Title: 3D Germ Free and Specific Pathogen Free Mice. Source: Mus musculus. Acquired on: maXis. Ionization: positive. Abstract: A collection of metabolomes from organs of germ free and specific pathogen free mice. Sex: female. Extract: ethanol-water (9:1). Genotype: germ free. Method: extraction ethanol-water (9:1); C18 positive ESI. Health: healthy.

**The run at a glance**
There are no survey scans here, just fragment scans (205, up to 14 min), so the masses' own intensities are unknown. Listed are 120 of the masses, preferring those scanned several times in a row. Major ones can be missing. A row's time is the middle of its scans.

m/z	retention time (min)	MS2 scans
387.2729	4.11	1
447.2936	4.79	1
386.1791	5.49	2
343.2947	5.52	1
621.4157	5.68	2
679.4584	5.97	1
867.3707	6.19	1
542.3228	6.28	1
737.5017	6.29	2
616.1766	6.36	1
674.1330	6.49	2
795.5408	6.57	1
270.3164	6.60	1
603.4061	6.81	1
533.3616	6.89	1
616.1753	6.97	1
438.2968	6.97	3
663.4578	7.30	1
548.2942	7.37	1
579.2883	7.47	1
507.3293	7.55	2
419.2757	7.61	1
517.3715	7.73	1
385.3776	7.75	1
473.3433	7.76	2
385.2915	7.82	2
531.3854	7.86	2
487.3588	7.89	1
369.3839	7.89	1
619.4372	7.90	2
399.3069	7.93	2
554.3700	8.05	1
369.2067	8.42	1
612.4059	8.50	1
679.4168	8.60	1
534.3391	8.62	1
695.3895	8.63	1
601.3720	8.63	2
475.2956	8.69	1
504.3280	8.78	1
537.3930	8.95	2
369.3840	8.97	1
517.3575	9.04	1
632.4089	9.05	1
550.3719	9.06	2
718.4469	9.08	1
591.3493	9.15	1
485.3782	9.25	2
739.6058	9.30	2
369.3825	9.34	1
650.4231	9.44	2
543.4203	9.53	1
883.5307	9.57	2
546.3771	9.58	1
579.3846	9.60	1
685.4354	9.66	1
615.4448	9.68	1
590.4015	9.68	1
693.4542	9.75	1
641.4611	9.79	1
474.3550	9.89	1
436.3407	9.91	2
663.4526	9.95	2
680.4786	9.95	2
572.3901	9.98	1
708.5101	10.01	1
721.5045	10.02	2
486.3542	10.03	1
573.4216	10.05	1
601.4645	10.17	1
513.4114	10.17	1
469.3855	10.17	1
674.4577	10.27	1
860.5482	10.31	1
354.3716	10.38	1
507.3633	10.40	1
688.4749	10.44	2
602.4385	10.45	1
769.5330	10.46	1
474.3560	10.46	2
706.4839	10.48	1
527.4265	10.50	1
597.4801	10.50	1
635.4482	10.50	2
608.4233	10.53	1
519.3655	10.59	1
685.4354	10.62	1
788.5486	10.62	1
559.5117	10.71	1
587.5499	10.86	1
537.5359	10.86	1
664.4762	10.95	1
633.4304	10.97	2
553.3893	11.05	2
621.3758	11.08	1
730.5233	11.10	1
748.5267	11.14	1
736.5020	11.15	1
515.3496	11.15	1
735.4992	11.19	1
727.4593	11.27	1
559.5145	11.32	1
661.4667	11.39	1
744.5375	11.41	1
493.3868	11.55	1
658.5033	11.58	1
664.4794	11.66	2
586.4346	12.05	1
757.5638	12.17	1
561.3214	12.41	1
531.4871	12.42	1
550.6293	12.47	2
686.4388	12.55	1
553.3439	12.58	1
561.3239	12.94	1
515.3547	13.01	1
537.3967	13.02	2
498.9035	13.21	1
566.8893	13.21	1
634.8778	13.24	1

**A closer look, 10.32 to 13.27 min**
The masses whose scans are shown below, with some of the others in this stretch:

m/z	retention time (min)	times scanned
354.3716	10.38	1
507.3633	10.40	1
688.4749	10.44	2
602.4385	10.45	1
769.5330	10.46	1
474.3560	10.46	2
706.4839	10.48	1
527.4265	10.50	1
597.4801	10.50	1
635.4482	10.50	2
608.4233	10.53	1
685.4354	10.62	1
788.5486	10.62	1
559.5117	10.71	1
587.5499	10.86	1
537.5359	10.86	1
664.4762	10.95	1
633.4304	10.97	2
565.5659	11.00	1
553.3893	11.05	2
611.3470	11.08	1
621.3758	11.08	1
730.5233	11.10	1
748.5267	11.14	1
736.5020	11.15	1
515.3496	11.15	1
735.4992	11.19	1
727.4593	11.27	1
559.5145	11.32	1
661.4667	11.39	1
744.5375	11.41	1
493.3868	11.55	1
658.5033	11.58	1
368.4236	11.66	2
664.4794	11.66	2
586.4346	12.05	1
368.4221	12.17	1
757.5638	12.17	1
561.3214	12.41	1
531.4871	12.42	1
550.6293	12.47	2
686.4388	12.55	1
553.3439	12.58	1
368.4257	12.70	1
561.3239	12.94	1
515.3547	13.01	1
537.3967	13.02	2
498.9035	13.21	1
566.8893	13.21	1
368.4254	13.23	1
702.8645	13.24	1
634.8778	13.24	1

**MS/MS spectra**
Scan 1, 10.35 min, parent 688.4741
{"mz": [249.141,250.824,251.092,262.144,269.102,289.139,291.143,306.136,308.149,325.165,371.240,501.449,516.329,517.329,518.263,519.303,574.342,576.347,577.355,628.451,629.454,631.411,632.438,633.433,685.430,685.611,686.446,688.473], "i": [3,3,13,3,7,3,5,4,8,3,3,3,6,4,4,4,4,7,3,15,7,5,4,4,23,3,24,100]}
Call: Losses from the precursor: C2H4O2 to 628.451.

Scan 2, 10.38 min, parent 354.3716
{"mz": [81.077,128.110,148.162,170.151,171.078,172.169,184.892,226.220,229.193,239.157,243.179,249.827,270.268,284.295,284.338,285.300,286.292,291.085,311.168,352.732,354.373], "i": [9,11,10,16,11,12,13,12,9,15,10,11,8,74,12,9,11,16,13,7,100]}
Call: Tentatively N-undecyldodecanamide, CCCCCCCCCCCNC(=O)CCCCCCCCCCC or a related isomer (C23H47NO, [M+H]+).

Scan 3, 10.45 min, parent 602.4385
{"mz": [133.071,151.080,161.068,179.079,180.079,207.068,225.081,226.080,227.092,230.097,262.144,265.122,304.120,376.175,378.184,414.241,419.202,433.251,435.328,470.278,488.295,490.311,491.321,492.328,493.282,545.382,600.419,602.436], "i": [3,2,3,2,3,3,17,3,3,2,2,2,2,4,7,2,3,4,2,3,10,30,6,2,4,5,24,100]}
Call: Tentative composition C34H61NNaO6+. This scan alone may not settle the call.

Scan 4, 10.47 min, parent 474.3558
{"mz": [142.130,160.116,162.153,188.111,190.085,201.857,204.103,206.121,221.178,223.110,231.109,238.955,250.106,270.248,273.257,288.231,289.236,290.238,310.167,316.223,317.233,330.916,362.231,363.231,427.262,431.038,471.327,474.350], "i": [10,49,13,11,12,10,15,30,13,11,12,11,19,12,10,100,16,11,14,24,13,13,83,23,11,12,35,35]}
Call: Ion formula C29H48NO4+; adduct and structure open. This scan alone may not settle the call.

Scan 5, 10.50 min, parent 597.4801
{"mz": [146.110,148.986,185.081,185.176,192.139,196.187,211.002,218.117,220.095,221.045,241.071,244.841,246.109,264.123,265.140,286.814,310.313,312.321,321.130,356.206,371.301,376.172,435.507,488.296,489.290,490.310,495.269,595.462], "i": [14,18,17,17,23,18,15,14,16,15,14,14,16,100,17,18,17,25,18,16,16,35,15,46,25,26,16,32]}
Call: Tentative composition C34H65N2O6+. This ion alone may not settle the call.

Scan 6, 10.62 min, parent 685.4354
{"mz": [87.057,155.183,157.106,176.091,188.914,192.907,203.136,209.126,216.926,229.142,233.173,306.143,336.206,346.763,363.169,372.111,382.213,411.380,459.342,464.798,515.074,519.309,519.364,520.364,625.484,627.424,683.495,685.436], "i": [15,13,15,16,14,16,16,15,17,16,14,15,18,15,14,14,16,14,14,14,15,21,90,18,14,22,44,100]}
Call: Tentative composition C42H63NaO4P+. This ion alone may not settle the call.

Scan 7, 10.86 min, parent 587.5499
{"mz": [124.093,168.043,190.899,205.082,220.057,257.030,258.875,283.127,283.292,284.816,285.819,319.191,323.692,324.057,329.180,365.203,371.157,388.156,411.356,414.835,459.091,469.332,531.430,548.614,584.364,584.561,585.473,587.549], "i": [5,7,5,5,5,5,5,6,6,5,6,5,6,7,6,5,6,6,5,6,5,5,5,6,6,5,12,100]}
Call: Tentative composition C36H72N2NaO2+. This ion alone may not settle the call.

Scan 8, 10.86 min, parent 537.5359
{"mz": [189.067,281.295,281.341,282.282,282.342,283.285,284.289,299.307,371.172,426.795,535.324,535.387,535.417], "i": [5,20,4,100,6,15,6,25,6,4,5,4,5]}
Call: Tentative composition C34H69N2O2+. This scan alone may not settle the call.

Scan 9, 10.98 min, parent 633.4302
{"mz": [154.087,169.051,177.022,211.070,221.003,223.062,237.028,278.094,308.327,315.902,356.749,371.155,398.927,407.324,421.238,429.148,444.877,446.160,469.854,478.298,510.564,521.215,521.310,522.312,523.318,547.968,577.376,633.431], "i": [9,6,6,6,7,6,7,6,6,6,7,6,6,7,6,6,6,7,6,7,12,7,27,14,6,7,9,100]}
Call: Tentative composition C35H62NaO8+. This scan alone may not settle the call.

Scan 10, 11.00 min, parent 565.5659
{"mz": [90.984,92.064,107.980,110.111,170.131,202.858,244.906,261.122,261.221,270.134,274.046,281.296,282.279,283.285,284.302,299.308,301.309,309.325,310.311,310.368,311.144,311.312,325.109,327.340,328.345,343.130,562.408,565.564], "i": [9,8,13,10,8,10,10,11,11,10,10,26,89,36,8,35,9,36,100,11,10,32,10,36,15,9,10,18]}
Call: C36H73N2O2+; most likely C36H72N2O2 as [M+H]+. No structure assigned.
Structure candidates for C36H72N2O2 [M+H]+, most likely first: N-[2-(hexadecanoylamino)ethyl]octadecanamide, CCCCCCCCCCCCCCCCCC(=O)NCCNC(=O)CCCCCCCCCCCCCCC (20%); N-[4-(hexadecanoylamino)butyl]hexadecanamide, CCCCCCCCCCCCCCCC(=O)NCCCCNC(=O)CCCCCCCCCCCCCCC (13%); something else (67%)
Annotated peaks: m/z 261.221 C18H29O+; m/z 281.296 C18H37N2+; m/z 282.279 C18H36NO+; m/z 301.309 C19H41O2+; m/z 309.325 C20H41N2+; m/z 310.311 C20H40NO+; m/z 565.564 C36H73N2O2+ (precursor)

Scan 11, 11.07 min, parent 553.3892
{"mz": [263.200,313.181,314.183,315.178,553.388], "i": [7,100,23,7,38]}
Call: Tentative composition C30H58NaO5S+.
Structure candidates for C30H58O5S [M+Na]+, most likely first: Didodecyl 3,3'-sulphinylbispropionate, CCCCCCCCCCCCOC(=O)CC[S+]([O-])CCC(=O)OCCCCCCCCCCCC (35%); something else (65%)
Annotated peaks: m/z 313.181 C15H30NaO3S+; m/z 553.388 C30H58NaO5S+ (precursor)

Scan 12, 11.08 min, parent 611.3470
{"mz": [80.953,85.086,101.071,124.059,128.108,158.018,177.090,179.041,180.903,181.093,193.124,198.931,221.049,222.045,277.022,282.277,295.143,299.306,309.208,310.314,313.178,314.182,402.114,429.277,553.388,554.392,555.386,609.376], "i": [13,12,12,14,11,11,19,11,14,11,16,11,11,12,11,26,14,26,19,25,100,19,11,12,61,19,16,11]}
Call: Fragments with one fitting formula: 128.108 C7H14NO+, 101.071 C4H9N2O+.

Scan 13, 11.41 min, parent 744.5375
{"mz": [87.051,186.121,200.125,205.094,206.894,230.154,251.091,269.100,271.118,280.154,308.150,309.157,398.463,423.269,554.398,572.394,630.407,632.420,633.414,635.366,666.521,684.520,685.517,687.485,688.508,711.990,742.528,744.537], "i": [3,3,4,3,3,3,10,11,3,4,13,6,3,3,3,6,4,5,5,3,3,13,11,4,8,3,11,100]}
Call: Losses from the precursor: C2H4O2 to 684.520.

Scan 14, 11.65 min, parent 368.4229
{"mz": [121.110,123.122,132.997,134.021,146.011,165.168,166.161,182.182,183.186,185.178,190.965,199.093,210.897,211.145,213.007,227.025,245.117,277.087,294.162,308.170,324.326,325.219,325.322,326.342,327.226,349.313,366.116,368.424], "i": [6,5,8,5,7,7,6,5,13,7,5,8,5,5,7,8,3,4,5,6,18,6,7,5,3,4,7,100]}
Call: Tentative composition C25H54N+. This scan alone may not settle the call.

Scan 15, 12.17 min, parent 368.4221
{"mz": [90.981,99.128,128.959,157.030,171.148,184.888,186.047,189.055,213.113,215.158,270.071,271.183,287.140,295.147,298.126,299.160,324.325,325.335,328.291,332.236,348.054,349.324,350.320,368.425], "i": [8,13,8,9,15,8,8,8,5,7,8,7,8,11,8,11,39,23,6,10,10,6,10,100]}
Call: Tentative composition C25H54N+. This scan alone may not settle the call.

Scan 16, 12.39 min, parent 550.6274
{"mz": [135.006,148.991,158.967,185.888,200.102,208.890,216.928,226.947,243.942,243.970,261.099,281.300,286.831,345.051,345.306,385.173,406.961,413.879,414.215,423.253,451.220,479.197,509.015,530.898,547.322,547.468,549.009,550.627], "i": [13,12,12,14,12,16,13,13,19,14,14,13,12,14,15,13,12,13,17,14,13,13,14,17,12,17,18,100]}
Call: Tentative composition C38H80N+. This scan alone may not settle the call. Much of the strong signal is not assigned to this ion.

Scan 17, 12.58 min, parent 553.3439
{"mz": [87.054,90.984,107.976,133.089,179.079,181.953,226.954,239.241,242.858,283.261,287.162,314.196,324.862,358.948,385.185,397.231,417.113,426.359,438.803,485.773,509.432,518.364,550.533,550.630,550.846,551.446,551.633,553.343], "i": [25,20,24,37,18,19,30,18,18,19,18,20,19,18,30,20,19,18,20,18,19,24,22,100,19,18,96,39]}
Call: Fragments with one fitting formula: 87.054 C3H7N2O+.

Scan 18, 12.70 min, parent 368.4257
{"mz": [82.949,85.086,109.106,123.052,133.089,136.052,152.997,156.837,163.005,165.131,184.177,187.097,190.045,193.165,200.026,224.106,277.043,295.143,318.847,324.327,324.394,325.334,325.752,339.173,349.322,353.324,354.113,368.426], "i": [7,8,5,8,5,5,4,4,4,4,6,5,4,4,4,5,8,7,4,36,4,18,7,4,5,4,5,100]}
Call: Tentative composition C25H54N+. This scan alone may not settle the call.

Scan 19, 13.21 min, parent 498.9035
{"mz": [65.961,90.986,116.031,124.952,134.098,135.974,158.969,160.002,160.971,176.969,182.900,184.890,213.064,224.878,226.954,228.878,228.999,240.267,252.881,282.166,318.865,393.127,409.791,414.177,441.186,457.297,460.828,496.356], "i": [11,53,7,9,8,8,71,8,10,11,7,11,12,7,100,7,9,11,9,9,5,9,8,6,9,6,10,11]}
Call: Likely salt cluster ion.

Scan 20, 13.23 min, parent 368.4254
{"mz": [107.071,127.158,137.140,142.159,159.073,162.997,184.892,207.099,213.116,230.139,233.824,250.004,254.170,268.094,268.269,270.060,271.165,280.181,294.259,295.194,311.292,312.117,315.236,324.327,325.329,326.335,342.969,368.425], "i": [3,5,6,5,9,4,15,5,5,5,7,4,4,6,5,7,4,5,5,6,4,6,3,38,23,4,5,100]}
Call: Tentative composition C25H54N+. This scan alone may not settle the call.

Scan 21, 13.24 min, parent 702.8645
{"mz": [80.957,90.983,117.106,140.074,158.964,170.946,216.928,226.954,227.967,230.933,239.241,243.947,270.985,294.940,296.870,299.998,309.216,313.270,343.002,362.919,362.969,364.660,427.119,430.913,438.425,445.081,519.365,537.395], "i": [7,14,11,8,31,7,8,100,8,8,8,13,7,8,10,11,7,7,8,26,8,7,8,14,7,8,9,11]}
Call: Likely salt cluster ion. This scan alone may not settle the call.

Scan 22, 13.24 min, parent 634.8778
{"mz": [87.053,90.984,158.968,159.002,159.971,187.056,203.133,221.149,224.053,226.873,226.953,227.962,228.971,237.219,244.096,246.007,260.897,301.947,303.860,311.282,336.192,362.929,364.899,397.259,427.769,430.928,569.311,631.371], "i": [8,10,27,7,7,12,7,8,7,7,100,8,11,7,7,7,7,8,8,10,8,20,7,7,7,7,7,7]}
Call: Likely salt cluster ion. This scan alone may not settle the call.

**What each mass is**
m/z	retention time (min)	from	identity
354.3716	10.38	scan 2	tentatively N-undecyldodecanamide or an isomer, C23H47NO [M+H]+
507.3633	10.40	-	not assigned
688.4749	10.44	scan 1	not assigned
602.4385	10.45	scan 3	tentatively C34H61NNaO6+
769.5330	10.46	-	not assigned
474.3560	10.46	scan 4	probably C29H48NO4+
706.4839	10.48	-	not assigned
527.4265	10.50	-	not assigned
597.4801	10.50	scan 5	tentatively C34H65N2O6+
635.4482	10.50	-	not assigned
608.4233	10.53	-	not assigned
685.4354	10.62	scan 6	tentatively C42H63NaO4P+
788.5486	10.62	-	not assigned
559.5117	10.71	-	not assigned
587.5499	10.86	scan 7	tentatively C36H72N2NaO2+
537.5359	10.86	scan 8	tentatively C34H69N2O2+
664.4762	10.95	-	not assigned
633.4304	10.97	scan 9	tentatively C35H62NaO8+
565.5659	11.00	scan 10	probably C36H72N2O2 [M+H]+
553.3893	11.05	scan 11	tentatively C30H58NaO5S+
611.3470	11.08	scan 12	not assigned
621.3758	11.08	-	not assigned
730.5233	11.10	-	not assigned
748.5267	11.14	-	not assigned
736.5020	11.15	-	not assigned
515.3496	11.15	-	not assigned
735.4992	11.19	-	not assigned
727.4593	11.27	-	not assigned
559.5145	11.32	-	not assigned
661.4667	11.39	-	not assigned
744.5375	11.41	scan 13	not assigned
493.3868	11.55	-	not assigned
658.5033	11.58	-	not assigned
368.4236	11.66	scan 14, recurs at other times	tentatively C25H54N+ (perhaps background, or a peak's tail)
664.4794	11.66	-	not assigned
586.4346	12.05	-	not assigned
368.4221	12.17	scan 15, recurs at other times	tentatively C25H54N+ (perhaps background, or a peak's tail)
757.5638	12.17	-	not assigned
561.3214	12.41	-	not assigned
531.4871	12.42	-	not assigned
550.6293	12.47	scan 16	tentatively C38H80N+ (the spectrum may be mixed)
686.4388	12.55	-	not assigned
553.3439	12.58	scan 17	not assigned
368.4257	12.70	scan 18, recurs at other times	tentatively C25H54N+ (perhaps background, or a peak's tail)
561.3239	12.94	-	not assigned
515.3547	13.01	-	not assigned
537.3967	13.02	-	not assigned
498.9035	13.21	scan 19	probably a salt cluster ion
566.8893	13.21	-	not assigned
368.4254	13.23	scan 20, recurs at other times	tentatively C25H54N+ (perhaps background, or a peak's tail)
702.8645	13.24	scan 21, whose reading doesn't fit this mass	not assigned
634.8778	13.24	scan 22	probably a salt cluster ion